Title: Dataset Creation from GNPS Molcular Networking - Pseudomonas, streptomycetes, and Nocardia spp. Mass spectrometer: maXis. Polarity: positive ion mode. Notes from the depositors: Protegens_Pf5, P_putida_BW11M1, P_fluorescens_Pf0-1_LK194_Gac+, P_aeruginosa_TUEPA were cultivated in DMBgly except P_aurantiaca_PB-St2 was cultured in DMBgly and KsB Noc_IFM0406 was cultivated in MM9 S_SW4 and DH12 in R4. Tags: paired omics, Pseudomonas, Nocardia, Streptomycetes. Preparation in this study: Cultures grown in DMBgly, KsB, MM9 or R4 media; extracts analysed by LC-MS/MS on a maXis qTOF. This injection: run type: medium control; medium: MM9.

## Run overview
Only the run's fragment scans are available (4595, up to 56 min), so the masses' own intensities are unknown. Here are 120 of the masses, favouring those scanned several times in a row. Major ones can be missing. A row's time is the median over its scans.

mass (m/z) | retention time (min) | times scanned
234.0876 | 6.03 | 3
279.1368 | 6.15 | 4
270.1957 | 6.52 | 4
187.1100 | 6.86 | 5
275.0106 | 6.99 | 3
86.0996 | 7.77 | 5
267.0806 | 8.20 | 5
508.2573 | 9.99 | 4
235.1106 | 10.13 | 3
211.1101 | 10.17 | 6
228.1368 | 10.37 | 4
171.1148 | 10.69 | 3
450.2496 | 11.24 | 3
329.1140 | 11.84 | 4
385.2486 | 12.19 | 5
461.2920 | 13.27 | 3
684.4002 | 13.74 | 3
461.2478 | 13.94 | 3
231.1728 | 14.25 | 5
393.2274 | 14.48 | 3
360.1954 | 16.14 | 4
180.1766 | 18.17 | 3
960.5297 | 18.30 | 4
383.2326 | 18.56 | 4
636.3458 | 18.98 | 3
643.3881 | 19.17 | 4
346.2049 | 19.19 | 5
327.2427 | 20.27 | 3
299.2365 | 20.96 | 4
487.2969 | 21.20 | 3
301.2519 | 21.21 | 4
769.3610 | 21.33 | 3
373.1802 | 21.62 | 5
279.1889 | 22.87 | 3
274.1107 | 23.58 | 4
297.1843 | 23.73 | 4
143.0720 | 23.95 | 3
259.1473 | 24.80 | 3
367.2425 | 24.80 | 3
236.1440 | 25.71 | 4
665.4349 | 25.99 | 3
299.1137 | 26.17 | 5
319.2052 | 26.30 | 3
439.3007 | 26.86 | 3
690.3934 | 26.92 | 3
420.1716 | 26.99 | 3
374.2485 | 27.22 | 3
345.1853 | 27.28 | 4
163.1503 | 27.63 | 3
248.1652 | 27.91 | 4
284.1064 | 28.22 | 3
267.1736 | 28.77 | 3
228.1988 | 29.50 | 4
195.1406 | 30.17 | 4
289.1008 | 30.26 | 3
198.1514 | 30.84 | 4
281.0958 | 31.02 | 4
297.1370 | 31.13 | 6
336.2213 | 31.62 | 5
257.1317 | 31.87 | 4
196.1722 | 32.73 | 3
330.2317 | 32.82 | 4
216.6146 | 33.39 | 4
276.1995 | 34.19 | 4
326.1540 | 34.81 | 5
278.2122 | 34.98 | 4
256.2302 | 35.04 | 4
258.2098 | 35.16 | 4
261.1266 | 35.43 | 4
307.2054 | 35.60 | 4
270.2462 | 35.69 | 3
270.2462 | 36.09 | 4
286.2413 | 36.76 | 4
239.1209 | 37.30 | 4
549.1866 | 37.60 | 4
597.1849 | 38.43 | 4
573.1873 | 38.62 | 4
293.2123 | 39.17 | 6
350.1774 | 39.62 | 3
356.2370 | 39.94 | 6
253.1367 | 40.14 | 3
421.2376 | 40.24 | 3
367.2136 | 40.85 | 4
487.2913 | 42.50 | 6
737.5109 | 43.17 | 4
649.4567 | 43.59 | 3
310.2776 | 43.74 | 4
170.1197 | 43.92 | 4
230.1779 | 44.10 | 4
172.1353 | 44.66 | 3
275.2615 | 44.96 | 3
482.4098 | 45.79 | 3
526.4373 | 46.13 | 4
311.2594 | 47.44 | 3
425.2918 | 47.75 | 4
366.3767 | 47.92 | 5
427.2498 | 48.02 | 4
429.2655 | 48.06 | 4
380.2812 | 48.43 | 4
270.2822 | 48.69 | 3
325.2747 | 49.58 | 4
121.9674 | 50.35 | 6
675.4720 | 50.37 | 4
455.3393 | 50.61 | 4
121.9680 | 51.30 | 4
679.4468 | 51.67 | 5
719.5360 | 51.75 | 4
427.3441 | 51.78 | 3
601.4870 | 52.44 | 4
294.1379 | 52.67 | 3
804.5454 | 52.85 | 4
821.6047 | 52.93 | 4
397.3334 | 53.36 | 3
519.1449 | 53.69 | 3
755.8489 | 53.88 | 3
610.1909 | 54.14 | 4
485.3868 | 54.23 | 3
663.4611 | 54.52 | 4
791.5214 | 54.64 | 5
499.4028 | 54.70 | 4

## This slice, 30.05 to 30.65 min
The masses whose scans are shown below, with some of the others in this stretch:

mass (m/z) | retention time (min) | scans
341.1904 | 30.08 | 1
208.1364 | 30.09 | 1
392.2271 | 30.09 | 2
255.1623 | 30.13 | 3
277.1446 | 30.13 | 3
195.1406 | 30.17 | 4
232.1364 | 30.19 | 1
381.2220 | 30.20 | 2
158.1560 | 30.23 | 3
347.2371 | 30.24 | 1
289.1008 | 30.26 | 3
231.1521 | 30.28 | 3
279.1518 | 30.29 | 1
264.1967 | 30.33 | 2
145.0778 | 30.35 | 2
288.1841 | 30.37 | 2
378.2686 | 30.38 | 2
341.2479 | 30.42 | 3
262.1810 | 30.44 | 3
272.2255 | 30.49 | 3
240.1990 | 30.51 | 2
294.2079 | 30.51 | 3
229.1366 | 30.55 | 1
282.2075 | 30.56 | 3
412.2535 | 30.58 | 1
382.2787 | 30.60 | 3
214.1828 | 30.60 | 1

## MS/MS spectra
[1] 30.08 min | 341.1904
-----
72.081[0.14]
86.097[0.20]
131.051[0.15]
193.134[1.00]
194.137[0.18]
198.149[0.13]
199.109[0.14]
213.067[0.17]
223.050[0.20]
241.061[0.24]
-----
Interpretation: Ranked ion formulas (unconfirmed): C20H25N2O3+, score 0.53. The first would be C20H24N2O3 as [M+H]+. Assuming C20H25N2O3+: fragments: 241.061 C13H9N2O3+, 213.067 C12H9N2O2+, 199.109 C9H15N2O3+, 198.149 C11H20NO2+, 193.134 C11H17N2O+, 86.097 C5H12N+, 72.081 C4H10N+.

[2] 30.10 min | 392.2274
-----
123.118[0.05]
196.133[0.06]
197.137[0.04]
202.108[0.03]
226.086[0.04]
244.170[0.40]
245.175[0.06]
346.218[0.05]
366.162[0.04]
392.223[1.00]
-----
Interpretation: Neutral losses: CH2O2 to 346.218. Ranked ion formulas (unconfirmed): C25H30NO3+, score 0.11.

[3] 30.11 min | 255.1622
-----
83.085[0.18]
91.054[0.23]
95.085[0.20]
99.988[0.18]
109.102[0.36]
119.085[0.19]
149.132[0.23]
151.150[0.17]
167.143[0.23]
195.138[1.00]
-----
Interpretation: C14H23O4+; most likely C14H22O4 as [M+H]+. No structure assigned. This scan alone may not settle the call.
Fragment ions:
83.085 C6H11+
91.054 C7H7+
95.085 C7H11+
109.102 C8H13+
119.085 C9H11+
149.132 C11H17+
167.143 C11H19O+ loss of C3H4O3
195.138 C12H19O2+ loss of C2H4O2

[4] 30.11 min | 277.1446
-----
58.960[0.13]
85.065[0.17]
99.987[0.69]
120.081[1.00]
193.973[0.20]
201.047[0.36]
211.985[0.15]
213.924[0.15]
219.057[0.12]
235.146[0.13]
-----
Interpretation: Elutes with scan 3, and the two masses fit one molecule, C14H22O4, as [M+H]+ there and [M+Na]+ here. Without that clue: Low-mass fragments fit 85.065 C5H9O+.

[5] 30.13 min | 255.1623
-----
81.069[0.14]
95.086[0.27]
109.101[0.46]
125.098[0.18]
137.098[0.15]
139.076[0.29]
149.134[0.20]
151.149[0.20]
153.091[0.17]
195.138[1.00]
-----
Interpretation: C14H23O4+; most likely C14H22O4 as [M+H]+. No structure assigned.
Fragment ions:
95.086 C7H11+
109.101 C8H13+
139.076 C8H11O2+
151.149 C11H19+
153.091 C9H13O2+
195.138 C12H19O2+ loss of C2H4O2

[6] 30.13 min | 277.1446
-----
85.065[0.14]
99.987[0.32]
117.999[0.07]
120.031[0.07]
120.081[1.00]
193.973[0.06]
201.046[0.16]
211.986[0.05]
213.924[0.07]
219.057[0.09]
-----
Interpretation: Elutes with scan 3, and together they fit one molecule, C14H22O4, as [M+H]+ there and [M+Na]+ here. From this scan alone: Low-mass fragments fit 85.065 C5H9O+.

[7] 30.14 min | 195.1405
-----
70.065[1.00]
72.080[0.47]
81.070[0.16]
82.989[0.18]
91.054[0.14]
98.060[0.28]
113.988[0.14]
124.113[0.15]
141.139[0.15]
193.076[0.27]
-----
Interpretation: Not annotated.

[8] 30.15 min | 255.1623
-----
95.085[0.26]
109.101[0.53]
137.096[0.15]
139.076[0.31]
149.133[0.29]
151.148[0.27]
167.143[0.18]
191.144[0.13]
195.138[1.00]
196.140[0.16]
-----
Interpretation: C14H23O4+; most likely C14H22O4 as [M+H]+. No structure assigned.
Fragment ions:
95.085 C7H11+
109.101 C8H13+
137.096 C9H13O+
139.076 C8H11O2+
149.133 C11H17+
151.148 C11H19+
167.143 C11H19O+ loss of C3H4O3
191.144 C13H19O+ loss of CH2O2 + H2O
195.138 C12H19O2+ loss of C2H4O2

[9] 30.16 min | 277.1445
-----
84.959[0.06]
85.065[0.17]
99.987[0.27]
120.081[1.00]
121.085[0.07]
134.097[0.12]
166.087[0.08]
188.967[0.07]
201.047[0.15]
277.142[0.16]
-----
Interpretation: Comes out with scan 3, and the two masses fit one molecule, C14H22O4, as [M+H]+ there and [M+Na]+ here. Going by this scan only: Low-mass fragments fit 134.097 C9H12N+, 85.065 C5H9O+.

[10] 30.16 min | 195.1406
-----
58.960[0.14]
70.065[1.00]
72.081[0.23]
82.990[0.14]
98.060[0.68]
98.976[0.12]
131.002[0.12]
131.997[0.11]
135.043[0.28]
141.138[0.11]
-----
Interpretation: No confident match or formula.

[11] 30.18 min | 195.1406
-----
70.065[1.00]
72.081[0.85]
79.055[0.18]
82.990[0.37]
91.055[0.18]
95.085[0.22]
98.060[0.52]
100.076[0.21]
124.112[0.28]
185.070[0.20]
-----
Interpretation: Not annotated.

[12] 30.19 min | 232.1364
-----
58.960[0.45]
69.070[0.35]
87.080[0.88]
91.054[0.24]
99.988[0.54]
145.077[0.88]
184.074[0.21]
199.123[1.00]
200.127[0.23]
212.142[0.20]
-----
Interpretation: Low-mass fragments fit 87.080 C5H11O+, 69.070 C5H9+.

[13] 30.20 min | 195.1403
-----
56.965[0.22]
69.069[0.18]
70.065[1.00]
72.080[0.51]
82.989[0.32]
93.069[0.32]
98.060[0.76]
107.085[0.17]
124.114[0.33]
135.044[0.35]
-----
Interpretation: No confident match or formula.

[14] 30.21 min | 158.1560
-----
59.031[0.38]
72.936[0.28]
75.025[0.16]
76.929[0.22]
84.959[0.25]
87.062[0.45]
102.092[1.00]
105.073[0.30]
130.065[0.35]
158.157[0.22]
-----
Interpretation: Best ion formula, uncertain: C9H20NO+. This scan alone may not settle the call. Much of the strong signal is not assigned to this ion.

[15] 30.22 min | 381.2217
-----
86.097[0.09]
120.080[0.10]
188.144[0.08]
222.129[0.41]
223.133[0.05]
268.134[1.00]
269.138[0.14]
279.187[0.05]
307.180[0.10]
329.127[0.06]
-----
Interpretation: Low-mass fragments fit 120.080 C8H10N+, 86.097 C5H12N+. Ranked ion formulas (unconfirmed): C23H29N2O3+, score 0.37.

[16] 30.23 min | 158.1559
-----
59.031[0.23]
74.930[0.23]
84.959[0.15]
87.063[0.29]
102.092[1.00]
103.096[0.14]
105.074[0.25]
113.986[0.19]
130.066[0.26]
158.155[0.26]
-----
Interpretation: Best ion formula, uncertain: C9H20NO+. This scan alone may not settle the call. Much of the strong signal is not assigned to this ion.

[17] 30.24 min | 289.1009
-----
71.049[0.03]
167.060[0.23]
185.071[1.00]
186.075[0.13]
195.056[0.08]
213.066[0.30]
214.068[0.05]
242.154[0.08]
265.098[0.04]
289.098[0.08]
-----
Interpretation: C18H13N2O2+; most likely C18H12N2O2 as [M+H]+. No structure assigned.
Fragment ions:
167.060 C11H7N2+
185.071 C11H9N2O+
195.056 C12H7N2O+ loss of C6H6O
213.066 C12H9N2O2+ loss of C6H4
289.098 C18H13N2O2+ precursor
Structure candidates for C18H12N2O2 [M+H]+, most likely first:
Eudistomin y1, O=C(c1ccc(O)cc1)c1nccc2c1[nH]c1ccccc12 (0.45)
none of these (0.55)

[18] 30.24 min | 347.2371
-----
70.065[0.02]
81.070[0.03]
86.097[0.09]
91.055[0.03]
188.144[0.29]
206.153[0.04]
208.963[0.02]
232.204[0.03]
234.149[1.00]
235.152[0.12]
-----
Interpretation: C20H31N2O3+; most likely C20H30N2O3 as [M+H]+. No structure assigned. Likely class: Carboxylic acids and derivatives.
Fragment ions:
86.097 C5H12N+
188.144 C13H18N+
206.153 C13H20NO+
234.149 C14H20NO2+
Structure candidates for C20H30N2O3 [M+H]+, most likely first:
CC(C)CC(NC(Cc1ccccc1)C(=O)N1CCCCC1)C(=O)O (in silico) (0.11)
none of these (0.89)

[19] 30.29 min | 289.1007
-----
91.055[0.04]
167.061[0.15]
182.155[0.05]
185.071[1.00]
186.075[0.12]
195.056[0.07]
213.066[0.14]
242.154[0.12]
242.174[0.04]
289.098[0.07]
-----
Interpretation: C18H13N2O2+; most likely C18H12N2O2 as [M+H]+. No structure assigned.
Fragment ions:
91.055 C7H7+
167.061 C11H7N2+
185.071 C11H9N2O+
195.056 C12H7N2O+ loss of C6H6O
213.066 C12H9N2O2+ loss of C6H4
289.098 C18H13N2O2+ precursor
Structure candidates for C18H12N2O2 [M+H]+, most likely first:
Eudistomin y1, O=C(c1ccc(O)cc1)c1nccc2c1[nH]c1ccccc12 (0.45)
none of these (0.55)

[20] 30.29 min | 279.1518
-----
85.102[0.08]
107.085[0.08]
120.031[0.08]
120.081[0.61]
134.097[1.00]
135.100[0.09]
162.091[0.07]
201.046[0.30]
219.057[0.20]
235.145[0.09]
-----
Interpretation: C18H19N2O+; most likely C18H18N2O as [M+H]+. No structure assigned.
Fragment ions:
85.102 C6H13+
107.085 C8H11+
120.081 C8H10N+
134.097 C9H12N+
162.091 C10H12NO+

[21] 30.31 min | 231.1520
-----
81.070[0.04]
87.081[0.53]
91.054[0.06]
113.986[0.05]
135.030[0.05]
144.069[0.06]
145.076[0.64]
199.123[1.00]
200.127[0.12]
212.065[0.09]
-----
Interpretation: Neutral losses: CH4O to 199.123. Low-mass fragments fit 87.081 C5H11O+. Ranked ion formulas (unconfirmed): C14H19N2O+, score 0.35.

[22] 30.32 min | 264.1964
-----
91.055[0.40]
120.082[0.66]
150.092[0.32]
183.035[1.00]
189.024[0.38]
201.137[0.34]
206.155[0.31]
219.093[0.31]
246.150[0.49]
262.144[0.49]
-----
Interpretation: Low-mass fragments fit 91.055 C7H7+.

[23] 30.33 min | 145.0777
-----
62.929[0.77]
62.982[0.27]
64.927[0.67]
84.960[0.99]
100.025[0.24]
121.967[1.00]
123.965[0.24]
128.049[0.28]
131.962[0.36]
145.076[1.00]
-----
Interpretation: Best ion formula, uncertain: C9H9N2+. This spectrum alone may not be enough to confirm it. Much of the strong signal is not assigned to this ion.

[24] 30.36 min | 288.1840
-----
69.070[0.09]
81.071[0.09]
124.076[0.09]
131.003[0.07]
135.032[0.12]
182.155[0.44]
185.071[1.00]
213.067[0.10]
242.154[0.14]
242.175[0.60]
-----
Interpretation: Best ion formula, uncertain: C14H26NO5+.
Fragment ions:
69.070 C5H9+
124.076 C7H10NO+
135.032 C7H5NO2+•
182.155 C11H20NO+
242.175 C13H24NO3+ loss of CH2O2

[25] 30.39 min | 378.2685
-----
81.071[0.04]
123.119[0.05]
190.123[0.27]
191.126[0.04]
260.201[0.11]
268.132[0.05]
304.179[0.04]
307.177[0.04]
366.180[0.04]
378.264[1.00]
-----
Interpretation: Ranked ion formulas (unconfirmed): C22H36NO4+, score 0.53. Assuming C22H36NO4+: assigned ions: 260.201 C17H26NO+, 190.123 C12H16NO+, 81.071 C6H9+.

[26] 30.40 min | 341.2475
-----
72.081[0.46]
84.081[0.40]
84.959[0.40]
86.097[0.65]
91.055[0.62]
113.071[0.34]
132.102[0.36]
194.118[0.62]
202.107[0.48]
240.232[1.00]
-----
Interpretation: Low-mass fragments fit 132.102 C6H14NO2+, 113.071 C5H9N2O+, 86.097 C5H12N+, 84.081 C5H10N+, 72.081 C4H10N+.

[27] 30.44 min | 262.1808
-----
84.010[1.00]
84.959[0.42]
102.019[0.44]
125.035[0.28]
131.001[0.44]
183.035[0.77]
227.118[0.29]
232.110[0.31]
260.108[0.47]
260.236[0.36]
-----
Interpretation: Composition C14H25NNaO2+; not identified further. This ion alone may not settle the call. Much of the strong signal is not assigned to this ion.

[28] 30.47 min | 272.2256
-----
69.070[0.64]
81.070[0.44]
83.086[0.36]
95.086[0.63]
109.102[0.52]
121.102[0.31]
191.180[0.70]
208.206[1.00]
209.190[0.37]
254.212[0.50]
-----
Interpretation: Composition C15H30NO3+; not identified further.
Fragment ions:
69.070 C5H9+
81.070 C6H9+
83.086 C6H11+
95.086 C7H11+
109.102 C8H13+
121.102 C9H13+
191.180 C14H23+
208.206 C14H26N+ loss of CH2O2 + H2O
209.190 C14H25O+ loss of CH5NO2
254.212 C15H28NO2+ loss of H2O

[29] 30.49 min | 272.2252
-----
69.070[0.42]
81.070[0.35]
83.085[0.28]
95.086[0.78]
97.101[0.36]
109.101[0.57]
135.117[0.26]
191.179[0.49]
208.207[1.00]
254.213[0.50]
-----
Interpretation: C15H30NO3+; most likely C15H29NO3 as [M+H]+. No structure assigned.
Fragment ions:
69.070 C5H9+
81.070 C6H9+
83.085 C6H11+
95.086 C7H11+
97.101 C7H13+
109.101 C8H13+
135.117 C10H15+
191.179 C14H23+
208.207 C14H26N+ loss of CH2O2 + H2O
254.213 C15H28NO2+ loss of H2O
Structure candidates for C15H29NO3 [M+H]+, most likely first:
15-amino-15-oxopentadecanoic acid, NC(=O)CCCCCCCCCCCCCC(=O)O (in silico) (0.16)
none of these (0.84)

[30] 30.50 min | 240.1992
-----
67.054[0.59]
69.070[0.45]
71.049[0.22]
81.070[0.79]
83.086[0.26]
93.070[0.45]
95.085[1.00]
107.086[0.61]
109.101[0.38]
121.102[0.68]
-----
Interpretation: Composition C14H26NO2+; not identified further.
Fragment ions:
67.054 C5H7+
69.070 C5H9+
71.049 C4H7O+
81.070 C6H9+
83.086 C6H11+
93.070 C7H9+
95.085 C7H11+
107.086 C8H11+
109.101 C8H13+
121.102 C9H13+

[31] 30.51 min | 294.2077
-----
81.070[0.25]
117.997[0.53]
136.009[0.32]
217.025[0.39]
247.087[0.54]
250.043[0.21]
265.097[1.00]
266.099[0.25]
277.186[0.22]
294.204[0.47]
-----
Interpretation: Appears at about the same time as scan 29, and the two masses fit one molecule, C15H29NO3, as [M+H]+ there and [M+Na]+ here. The ion is then C15H29NNaO3+.

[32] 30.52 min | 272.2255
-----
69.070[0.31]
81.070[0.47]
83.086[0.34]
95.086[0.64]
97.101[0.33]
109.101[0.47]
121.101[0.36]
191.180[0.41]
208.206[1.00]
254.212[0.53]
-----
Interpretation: C15H30NO3+; most likely C15H29NO3 as [M+H]+. No structure assigned.
Fragment ions:
69.070 C5H9+
81.070 C6H9+
83.086 C6H11+
95.086 C7H11+
97.101 C7H13+
109.101 C8H13+
121.101 C9H13+
191.180 C14H23+
208.206 C14H26N+ loss of CH2O2 + H2O
254.212 C15H28NO2+ loss of H2O
Structure candidates for C15H29NO3 [M+H]+, most likely first:
15-amino-15-oxopentadecanoic acid, NC(=O)CCCCCCCCCCCCCC(=O)O (in silico) (0.16)
none of these (0.84)

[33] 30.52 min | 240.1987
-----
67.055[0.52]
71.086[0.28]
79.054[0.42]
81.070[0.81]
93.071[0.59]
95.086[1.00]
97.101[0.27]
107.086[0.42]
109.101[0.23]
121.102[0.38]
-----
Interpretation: C14H26NO2+; most likely C14H22O2 as [M+NH4]+. No structure assigned.
Fragment ions:
67.055 C5H7+
71.086 C5H11+
79.054 C6H7+
81.070 C6H9+
95.086 C7H11+
97.101 C7H13+
107.086 C8H11+
109.101 C8H13+
121.102 C9H13+

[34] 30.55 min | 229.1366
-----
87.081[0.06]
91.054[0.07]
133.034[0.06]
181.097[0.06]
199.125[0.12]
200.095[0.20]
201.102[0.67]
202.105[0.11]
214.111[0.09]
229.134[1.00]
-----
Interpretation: Neutral losses: C2H4 to 201.102, CH2O to 199.125. Low-mass fragments fit 87.081 C5H11O+. Ranked ion formulas (unconfirmed): C14H17N2O+, score 0.36.

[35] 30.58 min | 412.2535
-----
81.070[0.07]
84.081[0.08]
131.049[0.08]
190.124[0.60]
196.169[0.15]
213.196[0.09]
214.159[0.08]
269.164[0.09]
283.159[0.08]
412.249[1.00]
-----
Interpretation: Low-mass fragments fit 84.081 C5H10N+, 81.070 C6H9+.

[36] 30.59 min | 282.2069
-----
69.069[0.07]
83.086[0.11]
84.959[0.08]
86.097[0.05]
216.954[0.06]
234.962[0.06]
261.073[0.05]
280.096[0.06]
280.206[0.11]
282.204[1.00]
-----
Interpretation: Low-mass fragments fit 83.086 C6H11+.

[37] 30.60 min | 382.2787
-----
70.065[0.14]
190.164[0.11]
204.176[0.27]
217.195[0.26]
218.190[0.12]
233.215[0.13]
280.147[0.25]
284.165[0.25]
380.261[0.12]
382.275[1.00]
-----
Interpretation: Low-mass fragments fit 70.065 C4H8N+.

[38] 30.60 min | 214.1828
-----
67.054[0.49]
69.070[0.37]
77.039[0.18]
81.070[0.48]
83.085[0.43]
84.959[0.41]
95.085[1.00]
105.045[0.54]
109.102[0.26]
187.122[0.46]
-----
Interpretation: Best ion formula, uncertain: C12H24NO2+.
Fragment ions:
67.054 C5H7+
69.070 C5H9+
77.039 C6H5+
81.070 C6H9+
83.085 C6H11+
95.085 C7H11+
109.102 C8H13+

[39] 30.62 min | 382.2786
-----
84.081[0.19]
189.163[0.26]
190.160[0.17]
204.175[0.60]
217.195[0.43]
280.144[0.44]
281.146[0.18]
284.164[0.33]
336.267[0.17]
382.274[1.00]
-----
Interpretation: Low-mass fragments fit 84.081 C5H10N+.

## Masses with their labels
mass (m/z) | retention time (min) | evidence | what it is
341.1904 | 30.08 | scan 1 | unassigned
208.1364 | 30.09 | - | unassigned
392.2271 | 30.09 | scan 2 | unassigned
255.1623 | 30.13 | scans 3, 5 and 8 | probably C14H22O4 [M+H]+
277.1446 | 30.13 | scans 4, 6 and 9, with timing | probably [M+Na]+ of the molecule that gives 255.1623 (C14H22O4)
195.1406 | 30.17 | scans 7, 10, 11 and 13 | unassigned
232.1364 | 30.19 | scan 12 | unassigned
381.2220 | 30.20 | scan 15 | unassigned
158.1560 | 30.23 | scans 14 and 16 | tentatively C9H20NO+ (the spectrum may be mixed)
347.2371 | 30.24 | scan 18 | probably C20H30N2O3 [M+H]+
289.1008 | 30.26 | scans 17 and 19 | probably C18H12N2O2 [M+H]+
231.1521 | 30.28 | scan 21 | unassigned
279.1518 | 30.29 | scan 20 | probably C18H18N2O [M+H]+
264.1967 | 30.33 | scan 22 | unassigned
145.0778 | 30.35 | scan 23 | tentatively C9H9N2+ (the spectrum may be mixed)
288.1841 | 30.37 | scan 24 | tentatively C14H26NO5+
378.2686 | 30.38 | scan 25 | unassigned
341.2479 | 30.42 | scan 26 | unassigned
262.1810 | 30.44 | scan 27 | probably C14H25NNaO2+ (the spectrum may be mixed)
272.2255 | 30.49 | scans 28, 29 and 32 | probably C15H29NO3 [M+H]+
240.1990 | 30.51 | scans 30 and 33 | probably C14H22O2 [M+NH4]+
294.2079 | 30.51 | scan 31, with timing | probably [M+Na]+ of the molecule that gives 272.2255 (C15H29NO3)
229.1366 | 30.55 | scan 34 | unassigned
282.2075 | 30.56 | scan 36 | unassigned
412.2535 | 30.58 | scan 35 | unassigned
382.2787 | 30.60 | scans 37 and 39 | unassigned
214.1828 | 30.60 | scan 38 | tentatively C12H24NO2+

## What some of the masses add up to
- At 30.13 min, 2 masses probably come from one molecule, C14H22O4: 255.1623 [M+H]+ and 277.1446 [M+Na]+.
- At 30.49 min, 2 masses probably come from one molecule, C15H29NO3: 272.2255 [M+H]+ and 294.2079 [M+Na]+.